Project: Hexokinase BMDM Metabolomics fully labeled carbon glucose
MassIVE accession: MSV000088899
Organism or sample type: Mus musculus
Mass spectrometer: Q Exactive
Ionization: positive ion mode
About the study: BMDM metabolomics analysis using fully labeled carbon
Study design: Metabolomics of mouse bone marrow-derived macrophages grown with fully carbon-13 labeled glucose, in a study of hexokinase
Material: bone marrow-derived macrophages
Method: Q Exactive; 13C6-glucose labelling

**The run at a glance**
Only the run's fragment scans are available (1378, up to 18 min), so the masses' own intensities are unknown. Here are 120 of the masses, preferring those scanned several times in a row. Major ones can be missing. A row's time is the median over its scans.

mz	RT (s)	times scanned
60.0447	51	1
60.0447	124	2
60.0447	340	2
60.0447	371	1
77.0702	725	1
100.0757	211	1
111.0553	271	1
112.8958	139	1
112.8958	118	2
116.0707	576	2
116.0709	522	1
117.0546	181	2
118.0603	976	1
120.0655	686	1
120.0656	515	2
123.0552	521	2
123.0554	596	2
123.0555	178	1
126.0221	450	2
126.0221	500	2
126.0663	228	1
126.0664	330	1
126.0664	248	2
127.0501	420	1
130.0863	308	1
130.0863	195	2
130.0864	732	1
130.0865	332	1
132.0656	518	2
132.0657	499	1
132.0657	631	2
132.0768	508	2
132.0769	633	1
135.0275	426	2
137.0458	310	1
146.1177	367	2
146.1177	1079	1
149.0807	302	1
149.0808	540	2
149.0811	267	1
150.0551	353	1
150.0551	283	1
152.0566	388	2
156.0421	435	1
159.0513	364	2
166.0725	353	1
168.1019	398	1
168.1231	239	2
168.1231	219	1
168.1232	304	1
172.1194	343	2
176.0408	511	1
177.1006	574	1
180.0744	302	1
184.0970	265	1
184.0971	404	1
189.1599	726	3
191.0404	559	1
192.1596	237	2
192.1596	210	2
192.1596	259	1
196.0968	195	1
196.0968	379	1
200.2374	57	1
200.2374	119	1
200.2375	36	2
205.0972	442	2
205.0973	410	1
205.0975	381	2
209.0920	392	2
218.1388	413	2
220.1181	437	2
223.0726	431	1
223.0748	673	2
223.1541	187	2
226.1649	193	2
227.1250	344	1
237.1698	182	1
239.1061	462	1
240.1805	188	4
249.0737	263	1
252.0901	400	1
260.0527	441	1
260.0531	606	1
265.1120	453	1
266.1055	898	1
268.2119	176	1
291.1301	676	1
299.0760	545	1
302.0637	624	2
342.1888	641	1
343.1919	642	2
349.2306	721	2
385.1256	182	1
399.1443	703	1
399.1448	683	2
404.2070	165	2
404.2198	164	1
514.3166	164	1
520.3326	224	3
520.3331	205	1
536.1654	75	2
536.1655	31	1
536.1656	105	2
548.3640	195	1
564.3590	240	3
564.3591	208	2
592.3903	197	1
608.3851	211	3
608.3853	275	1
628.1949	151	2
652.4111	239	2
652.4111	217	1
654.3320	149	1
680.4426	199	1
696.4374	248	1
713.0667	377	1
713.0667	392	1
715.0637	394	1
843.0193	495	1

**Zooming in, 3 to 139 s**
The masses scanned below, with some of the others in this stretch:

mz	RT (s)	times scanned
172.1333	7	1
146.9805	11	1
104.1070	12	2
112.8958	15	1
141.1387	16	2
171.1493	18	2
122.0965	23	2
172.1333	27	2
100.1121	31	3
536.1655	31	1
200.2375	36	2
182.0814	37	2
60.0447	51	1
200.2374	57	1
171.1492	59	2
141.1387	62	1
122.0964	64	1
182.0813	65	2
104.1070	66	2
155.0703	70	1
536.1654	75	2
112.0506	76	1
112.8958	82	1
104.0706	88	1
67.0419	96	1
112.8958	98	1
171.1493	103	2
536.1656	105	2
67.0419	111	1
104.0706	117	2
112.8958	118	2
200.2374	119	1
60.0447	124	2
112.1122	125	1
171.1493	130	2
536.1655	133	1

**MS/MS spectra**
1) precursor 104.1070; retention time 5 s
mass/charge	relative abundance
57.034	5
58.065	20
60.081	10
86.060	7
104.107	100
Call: The ion is C5H14NO+. Class: Organonitrogen compounds.
Peak assignments:
- m/z 57.034 C3H5O+
- m/z 58.065 C3H8N+ (C2H6O lost)
- m/z 60.081 C3H10N+ (C2H4O lost)
- m/z 104.107 precursor

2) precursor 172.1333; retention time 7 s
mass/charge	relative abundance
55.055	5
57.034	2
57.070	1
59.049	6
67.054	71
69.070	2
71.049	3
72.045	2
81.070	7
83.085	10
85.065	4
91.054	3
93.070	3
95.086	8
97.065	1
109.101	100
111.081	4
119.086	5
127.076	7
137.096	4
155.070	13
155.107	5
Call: The ion is C9H18NO2+.
Peak assignments:
- m/z 55.055 C4H7+
- m/z 59.049 C3H7O+
- m/z 67.054 C5H7+
- m/z 81.070 C6H9+ (C3H9NO2 lost)
- m/z 83.085 C6H11+ (C3H7NO2 lost)
- m/z 85.065 C5H9O+ (C4H9NO lost)
- m/z 95.086 C7H11+ (C2H7NO2 lost)
- m/z 109.101 C8H13+ (CH5NO2 lost)
- m/z 119.086 C9H11+ (2 H2O + NH3 lost)
- m/z 127.076 C7H11O2+ (C2H7N lost)
- m/z 137.096 C9H13O+ (H2O + NH3 lost)
- m/z 155.107 C9H15O2+ (NH3 lost)

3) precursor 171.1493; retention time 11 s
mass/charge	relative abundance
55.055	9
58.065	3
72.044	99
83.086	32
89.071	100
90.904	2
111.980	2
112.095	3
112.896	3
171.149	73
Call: Ion C9H19N2O+, likely [M+H]+ of C9H18N2O; structure open.
Structure candidates for C9H18N2O [M+H]+, most likely first:
- 0.20 3-Cyclohexyl-1,1-dimethylurea, CN(C)C(=O)NC1CCCCC1
- 0.80 something else
Peak assignments:
- m/z 55.055 C4H7+
- m/z 72.044 C3H6NO+ (C6H13N lost)
- m/z 83.086 C6H11+ (C3H8N2O lost)
- m/z 89.071 C3H9N2O+ (C6H10 lost)
- m/z 171.149 precursor

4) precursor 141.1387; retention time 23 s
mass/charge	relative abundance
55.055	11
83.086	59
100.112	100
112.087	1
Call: Best ion formula, uncertain: C8H17N2+.
Peak assignments:
- m/z 55.055 C4H7+ (C4H10N2 lost)
- m/z 83.086 C6H11+ (C2H6N2 lost)
- m/z 100.112 C6H14N+ (C2H3N lost)

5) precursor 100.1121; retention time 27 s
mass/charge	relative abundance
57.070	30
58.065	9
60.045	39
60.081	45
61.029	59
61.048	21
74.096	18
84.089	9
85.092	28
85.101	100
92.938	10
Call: The ion is C6H14N+.

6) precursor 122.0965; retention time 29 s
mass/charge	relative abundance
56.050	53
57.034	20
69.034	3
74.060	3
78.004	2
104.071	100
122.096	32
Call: The ion is C8H12N+.

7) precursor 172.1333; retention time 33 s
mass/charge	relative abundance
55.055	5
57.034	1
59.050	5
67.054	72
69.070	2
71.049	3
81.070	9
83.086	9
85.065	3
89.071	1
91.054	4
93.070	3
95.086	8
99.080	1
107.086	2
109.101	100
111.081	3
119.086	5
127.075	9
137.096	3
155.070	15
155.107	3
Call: The ion is C9H18NO2+.
Peak assignments:
- m/z 55.055 C4H7+
- m/z 59.050 C3H7O+
- m/z 67.054 C5H7+
- m/z 81.070 C6H9+ (C3H9NO2 lost)
- m/z 83.086 C6H11+ (C3H7NO2 lost)
- m/z 95.086 C7H11+ (C2H7NO2 lost)
- m/z 109.101 C8H13+ (CH5NO2 lost)
- m/z 119.086 C9H11+ (2 H2O + NH3 lost)
- m/z 127.075 C7H11O2+ (C2H7N lost)

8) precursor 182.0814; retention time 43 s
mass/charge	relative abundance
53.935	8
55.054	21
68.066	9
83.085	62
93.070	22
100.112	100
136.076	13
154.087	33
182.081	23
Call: The ion is C9H12NO3+.
Structure candidates for C9H11NO3 [M+H]+, most likely first:
- 0.13 Tyrosine, NC(Cc1ccc(O)cc1)C(=O)O
- 0.05 CC12C(=O)N=C(O)C1C1CCC2O1
- 0.82 something else
Peak assignments:
- m/z 55.054 C4H7+
- m/z 83.085 C6H11+ (C3HNO3 lost)
- m/z 93.070 C7H9+ (C2H3NO3 lost)
- m/z 136.076 C8H10NO+ (CH2O2 lost)
- m/z 154.087 C8H12NO2+ (CO lost)
- m/z 182.081 precursor

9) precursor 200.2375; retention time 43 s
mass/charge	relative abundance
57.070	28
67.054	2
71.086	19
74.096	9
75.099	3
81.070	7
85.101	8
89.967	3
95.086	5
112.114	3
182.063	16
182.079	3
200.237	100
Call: The ion is C13H30N+. Class: Organonitrogen compounds.
Peak assignments:
- m/z 57.070 C4H9+
- m/z 71.086 C5H11+
- m/z 74.096 C4H12N+
- m/z 85.101 C6H13+
- m/z 200.237 precursor

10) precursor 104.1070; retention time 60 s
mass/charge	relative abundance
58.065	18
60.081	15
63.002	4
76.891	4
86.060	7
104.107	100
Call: The ion is C5H14NO+. Class: Organonitrogen compounds.
Peak assignments:
- m/z 58.065 C3H8N+ (C2H6O lost)
- m/z 60.081 C3H10N+ (C2H4O lost)
- m/z 104.107 precursor

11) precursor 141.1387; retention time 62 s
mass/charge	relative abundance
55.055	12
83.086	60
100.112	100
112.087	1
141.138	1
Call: Best ion formula, uncertain: C8H17N2+.
Peak assignments:
- m/z 55.055 C4H7+ (C4H10N2 lost)
- m/z 83.086 C6H11+ (C2H6N2 lost)
- m/z 100.112 C6H14N+ (C2H3N lost)
- m/z 141.138 precursor

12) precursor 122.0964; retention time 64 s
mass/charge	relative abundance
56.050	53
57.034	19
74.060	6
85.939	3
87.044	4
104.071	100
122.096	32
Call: The ion is C8H12N+.

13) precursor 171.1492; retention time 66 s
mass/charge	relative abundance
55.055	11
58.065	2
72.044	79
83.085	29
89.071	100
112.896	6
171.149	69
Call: Ion C9H19N2O+, likely [M+H]+ of C9H18N2O; structure open.
Structure candidates for C9H18N2O [M+H]+, most likely first:
- 0.20 3-Cyclohexyl-1,1-dimethylurea, CN(C)C(=O)NC1CCCCC1
- 0.80 something else
Peak assignments:
- m/z 55.055 C4H7+
- m/z 72.044 C3H6NO+ (C6H13N lost)
- m/z 83.085 C6H11+ (C3H8N2O lost)
- m/z 89.071 C3H9N2O+ (C6H10 lost)
- m/z 171.149 precursor

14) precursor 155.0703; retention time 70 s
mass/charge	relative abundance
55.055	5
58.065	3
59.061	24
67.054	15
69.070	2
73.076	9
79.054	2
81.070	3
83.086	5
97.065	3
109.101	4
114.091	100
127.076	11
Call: Best ion formula, uncertain: C8H11O3+. This spectrum alone may not be enough to confirm it. Some main peaks are unassigned, so the spectrum may be mixed.

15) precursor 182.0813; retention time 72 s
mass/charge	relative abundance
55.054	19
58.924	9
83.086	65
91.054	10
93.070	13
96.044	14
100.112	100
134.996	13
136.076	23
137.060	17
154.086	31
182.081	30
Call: The ion is C9H12NO3+.
Structure candidates for C9H11NO3 [M+H]+, most likely first:
- 0.13 Tyrosine, NC(Cc1ccc(O)cc1)C(=O)O
- 0.05 CC12C(=O)N=C(O)C1C1CCC2O1
- 0.82 something else
Peak assignments:
- m/z 55.054 C4H7+
- m/z 83.086 C6H11+ (C3HNO3 lost)
- m/z 91.054 C7H7+ (C2H5NO3 lost)
- m/z 93.070 C7H9+ (C2H3NO3 lost)
- m/z 96.044 C5H6NO+ (C4H6O2 lost)
- m/z 136.076 C8H10NO+ (CH2O2 lost)
- m/z 137.060 C8H9O2+ (CH3NO lost)
- m/z 154.086 C8H12NO2+ (CO lost)
- m/z 182.081 precursor

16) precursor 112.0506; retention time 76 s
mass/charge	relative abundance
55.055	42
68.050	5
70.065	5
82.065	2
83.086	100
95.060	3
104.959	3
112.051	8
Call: Best ion formula, uncertain: C4H6N3O+. This spectrum alone may not be enough to confirm it. Some main peaks are unassigned, so the spectrum may be mixed.

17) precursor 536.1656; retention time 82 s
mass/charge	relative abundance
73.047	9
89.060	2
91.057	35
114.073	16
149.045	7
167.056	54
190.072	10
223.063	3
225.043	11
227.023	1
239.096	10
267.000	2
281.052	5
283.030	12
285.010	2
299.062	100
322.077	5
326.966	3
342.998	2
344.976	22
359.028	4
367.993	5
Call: Likely siloxane background ion.

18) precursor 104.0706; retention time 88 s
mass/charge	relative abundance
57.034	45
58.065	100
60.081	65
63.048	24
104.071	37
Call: Ion C4H10NO2+, likely [M+H]+ of C4H9NO2; structure open.
Structure candidates for C4H9NO2 [M+H]+, most likely first:
- 0.26 N-Ethylglycine, CCNCC(=O)O
- 0.05 2-(dimethylamino)-2-hydroxyacetaldehyde, CN(C)C(O)C=O
- 0.04 Dimethylglycine, CN(C)CC(=O)O
- 0.65 something else
Peak assignments:
- m/z 57.034 C3H5O+ (CH5NO lost)
- m/z 58.065 C3H8N+ (CH2O2 lost)
- m/z 60.081 C3H10N+ (CO2 lost)
- m/z 104.071 precursor

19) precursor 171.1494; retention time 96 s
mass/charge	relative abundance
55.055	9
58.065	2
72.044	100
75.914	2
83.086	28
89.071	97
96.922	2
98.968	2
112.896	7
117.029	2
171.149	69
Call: Ion C9H19N2O+, likely [M+H]+ of C9H18N2O; structure open.
Structure candidates for C9H18N2O [M+H]+, most likely first:
- 0.20 3-Cyclohexyl-1,1-dimethylurea, CN(C)C(=O)NC1CCCCC1
- 0.80 something else
Peak assignments:
- m/z 55.055 C4H7+
- m/z 72.044 C3H6NO+ (C6H13N lost)
- m/z 83.086 C6H11+ (C3H8N2O lost)
- m/z 89.071 C3H9N2O+ (C6H10 lost)
- m/z 171.149 precursor

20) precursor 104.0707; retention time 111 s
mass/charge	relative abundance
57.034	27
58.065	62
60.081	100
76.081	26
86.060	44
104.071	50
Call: Likely 3-aminoisobutanoic acid, CC(CN)C(=O)O or a close isomer (C4H9NO2, [M+H]+). Class: Carboxylic acids and derivatives.
Structure candidates for C4H9NO2 [M+H]+, most likely first:
- 0.36 3-aminoisobutanoic acid, CC(CN)C(=O)O
- 0.64 something else
Peak assignments:
- m/z 57.034 C3H5O+ (CH5NO lost)
- m/z 58.065 C3H8N+ (CH2O2 lost)
- m/z 60.081 C3H10N+ (CO2 lost)
- m/z 86.060 C4H8NO+ (H2O lost)
- m/z 104.071 precursor

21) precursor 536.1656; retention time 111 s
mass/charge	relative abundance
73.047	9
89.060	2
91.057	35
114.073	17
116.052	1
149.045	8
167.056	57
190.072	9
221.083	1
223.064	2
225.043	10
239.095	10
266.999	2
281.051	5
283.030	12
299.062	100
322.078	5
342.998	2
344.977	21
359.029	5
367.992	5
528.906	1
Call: Likely siloxane background ion.

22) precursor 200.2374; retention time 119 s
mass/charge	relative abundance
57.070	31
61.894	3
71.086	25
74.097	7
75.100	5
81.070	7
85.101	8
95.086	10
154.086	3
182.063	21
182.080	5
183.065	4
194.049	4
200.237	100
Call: The ion is C13H30N+. Class: Organonitrogen compounds.
Peak assignments:
- m/z 57.070 C4H9+
- m/z 71.086 C5H11+
- m/z 74.097 C4H12N+
- m/z 85.101 C6H13+
- m/z 200.237 precursor

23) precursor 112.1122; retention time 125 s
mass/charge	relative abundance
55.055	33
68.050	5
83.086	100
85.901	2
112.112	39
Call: The ion is C7H14N+.
Peak assignments:
- m/z 55.055 C4H7+ (C3H7N lost)
- m/z 68.050 C4H6N+ (C3H8 lost)
- m/z 83.086 C6H11+ (CH3N lost)
- m/z 112.112 precursor

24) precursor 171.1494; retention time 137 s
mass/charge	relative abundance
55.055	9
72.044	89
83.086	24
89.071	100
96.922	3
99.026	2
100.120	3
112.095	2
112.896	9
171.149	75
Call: Ion C9H19N2O+, likely [M+H]+ of C9H18N2O; structure open.
Structure candidates for C9H18N2O [M+H]+, most likely first:
- 0.20 3-Cyclohexyl-1,1-dimethylurea, CN(C)C(=O)NC1CCCCC1
- 0.80 something else
Peak assignments:
- m/z 55.055 C4H7+
- m/z 72.044 C3H6NO+ (C6H13N lost)
- m/z 83.086 C6H11+ (C3H8N2O lost)
- m/z 89.071 C3H9N2O+ (C6H10 lost)
- m/z 171.149 precursor

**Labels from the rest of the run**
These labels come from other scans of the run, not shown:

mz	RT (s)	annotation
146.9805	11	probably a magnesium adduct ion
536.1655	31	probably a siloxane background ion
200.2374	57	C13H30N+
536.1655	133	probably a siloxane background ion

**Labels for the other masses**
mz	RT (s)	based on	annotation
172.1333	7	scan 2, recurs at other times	C9H18NO2+ (perhaps background, or a peak's tail)
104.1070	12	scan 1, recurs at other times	C5H14NO+ (perhaps background, or a peak's tail)
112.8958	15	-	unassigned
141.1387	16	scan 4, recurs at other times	tentatively C8H17N2+ (perhaps background, or a peak's tail)
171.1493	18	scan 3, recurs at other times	probably C9H18N2O [M+H]+ (perhaps background, or a peak's tail)
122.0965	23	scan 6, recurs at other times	probably C8H12N+ (perhaps background, or a peak's tail)
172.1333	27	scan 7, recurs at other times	C9H18NO2+ (perhaps background, or a peak's tail)
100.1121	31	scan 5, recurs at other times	probably C6H14N+ (perhaps background, or a peak's tail)
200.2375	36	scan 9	C13H30N+
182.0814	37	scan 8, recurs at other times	C9H12NO3+ (perhaps background, or a peak's tail)
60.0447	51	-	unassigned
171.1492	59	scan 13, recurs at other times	probably C9H18N2O [M+H]+ (perhaps background, or a peak's tail)
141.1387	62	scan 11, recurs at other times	tentatively C8H17N2+ (perhaps background, or a peak's tail)
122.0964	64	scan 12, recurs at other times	probably C8H12N+ (perhaps background, or a peak's tail)
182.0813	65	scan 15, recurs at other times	C9H12NO3+ (perhaps background, or a peak's tail)
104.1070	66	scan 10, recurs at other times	C5H14NO+ (perhaps background, or a peak's tail)
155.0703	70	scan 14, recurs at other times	tentatively C8H11O3+ (the spectrum may be mixed) (perhaps background, or a peak's tail)
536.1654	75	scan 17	probably a siloxane background ion
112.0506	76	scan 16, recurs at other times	tentatively C4H6N3O+ (the spectrum may be mixed) (perhaps background, or a peak's tail)
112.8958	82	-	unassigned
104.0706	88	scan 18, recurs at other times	probably C4H9NO2 [M+H]+ (perhaps background, or a peak's tail)
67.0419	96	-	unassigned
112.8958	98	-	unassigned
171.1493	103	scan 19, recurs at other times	probably C9H18N2O [M+H]+ (perhaps background, or a peak's tail)
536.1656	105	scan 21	probably a siloxane background ion
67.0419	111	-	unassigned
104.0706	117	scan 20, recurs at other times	likely 3-aminoisobutanoic acid or an isomer, C4H9NO2 [M+H]+ (perhaps background, or a peak's tail)
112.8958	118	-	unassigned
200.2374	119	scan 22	C13H30N+
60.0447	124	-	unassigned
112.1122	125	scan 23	C7H14N+
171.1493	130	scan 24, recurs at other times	probably C9H18N2O [M+H]+ (perhaps background, or a peak's tail)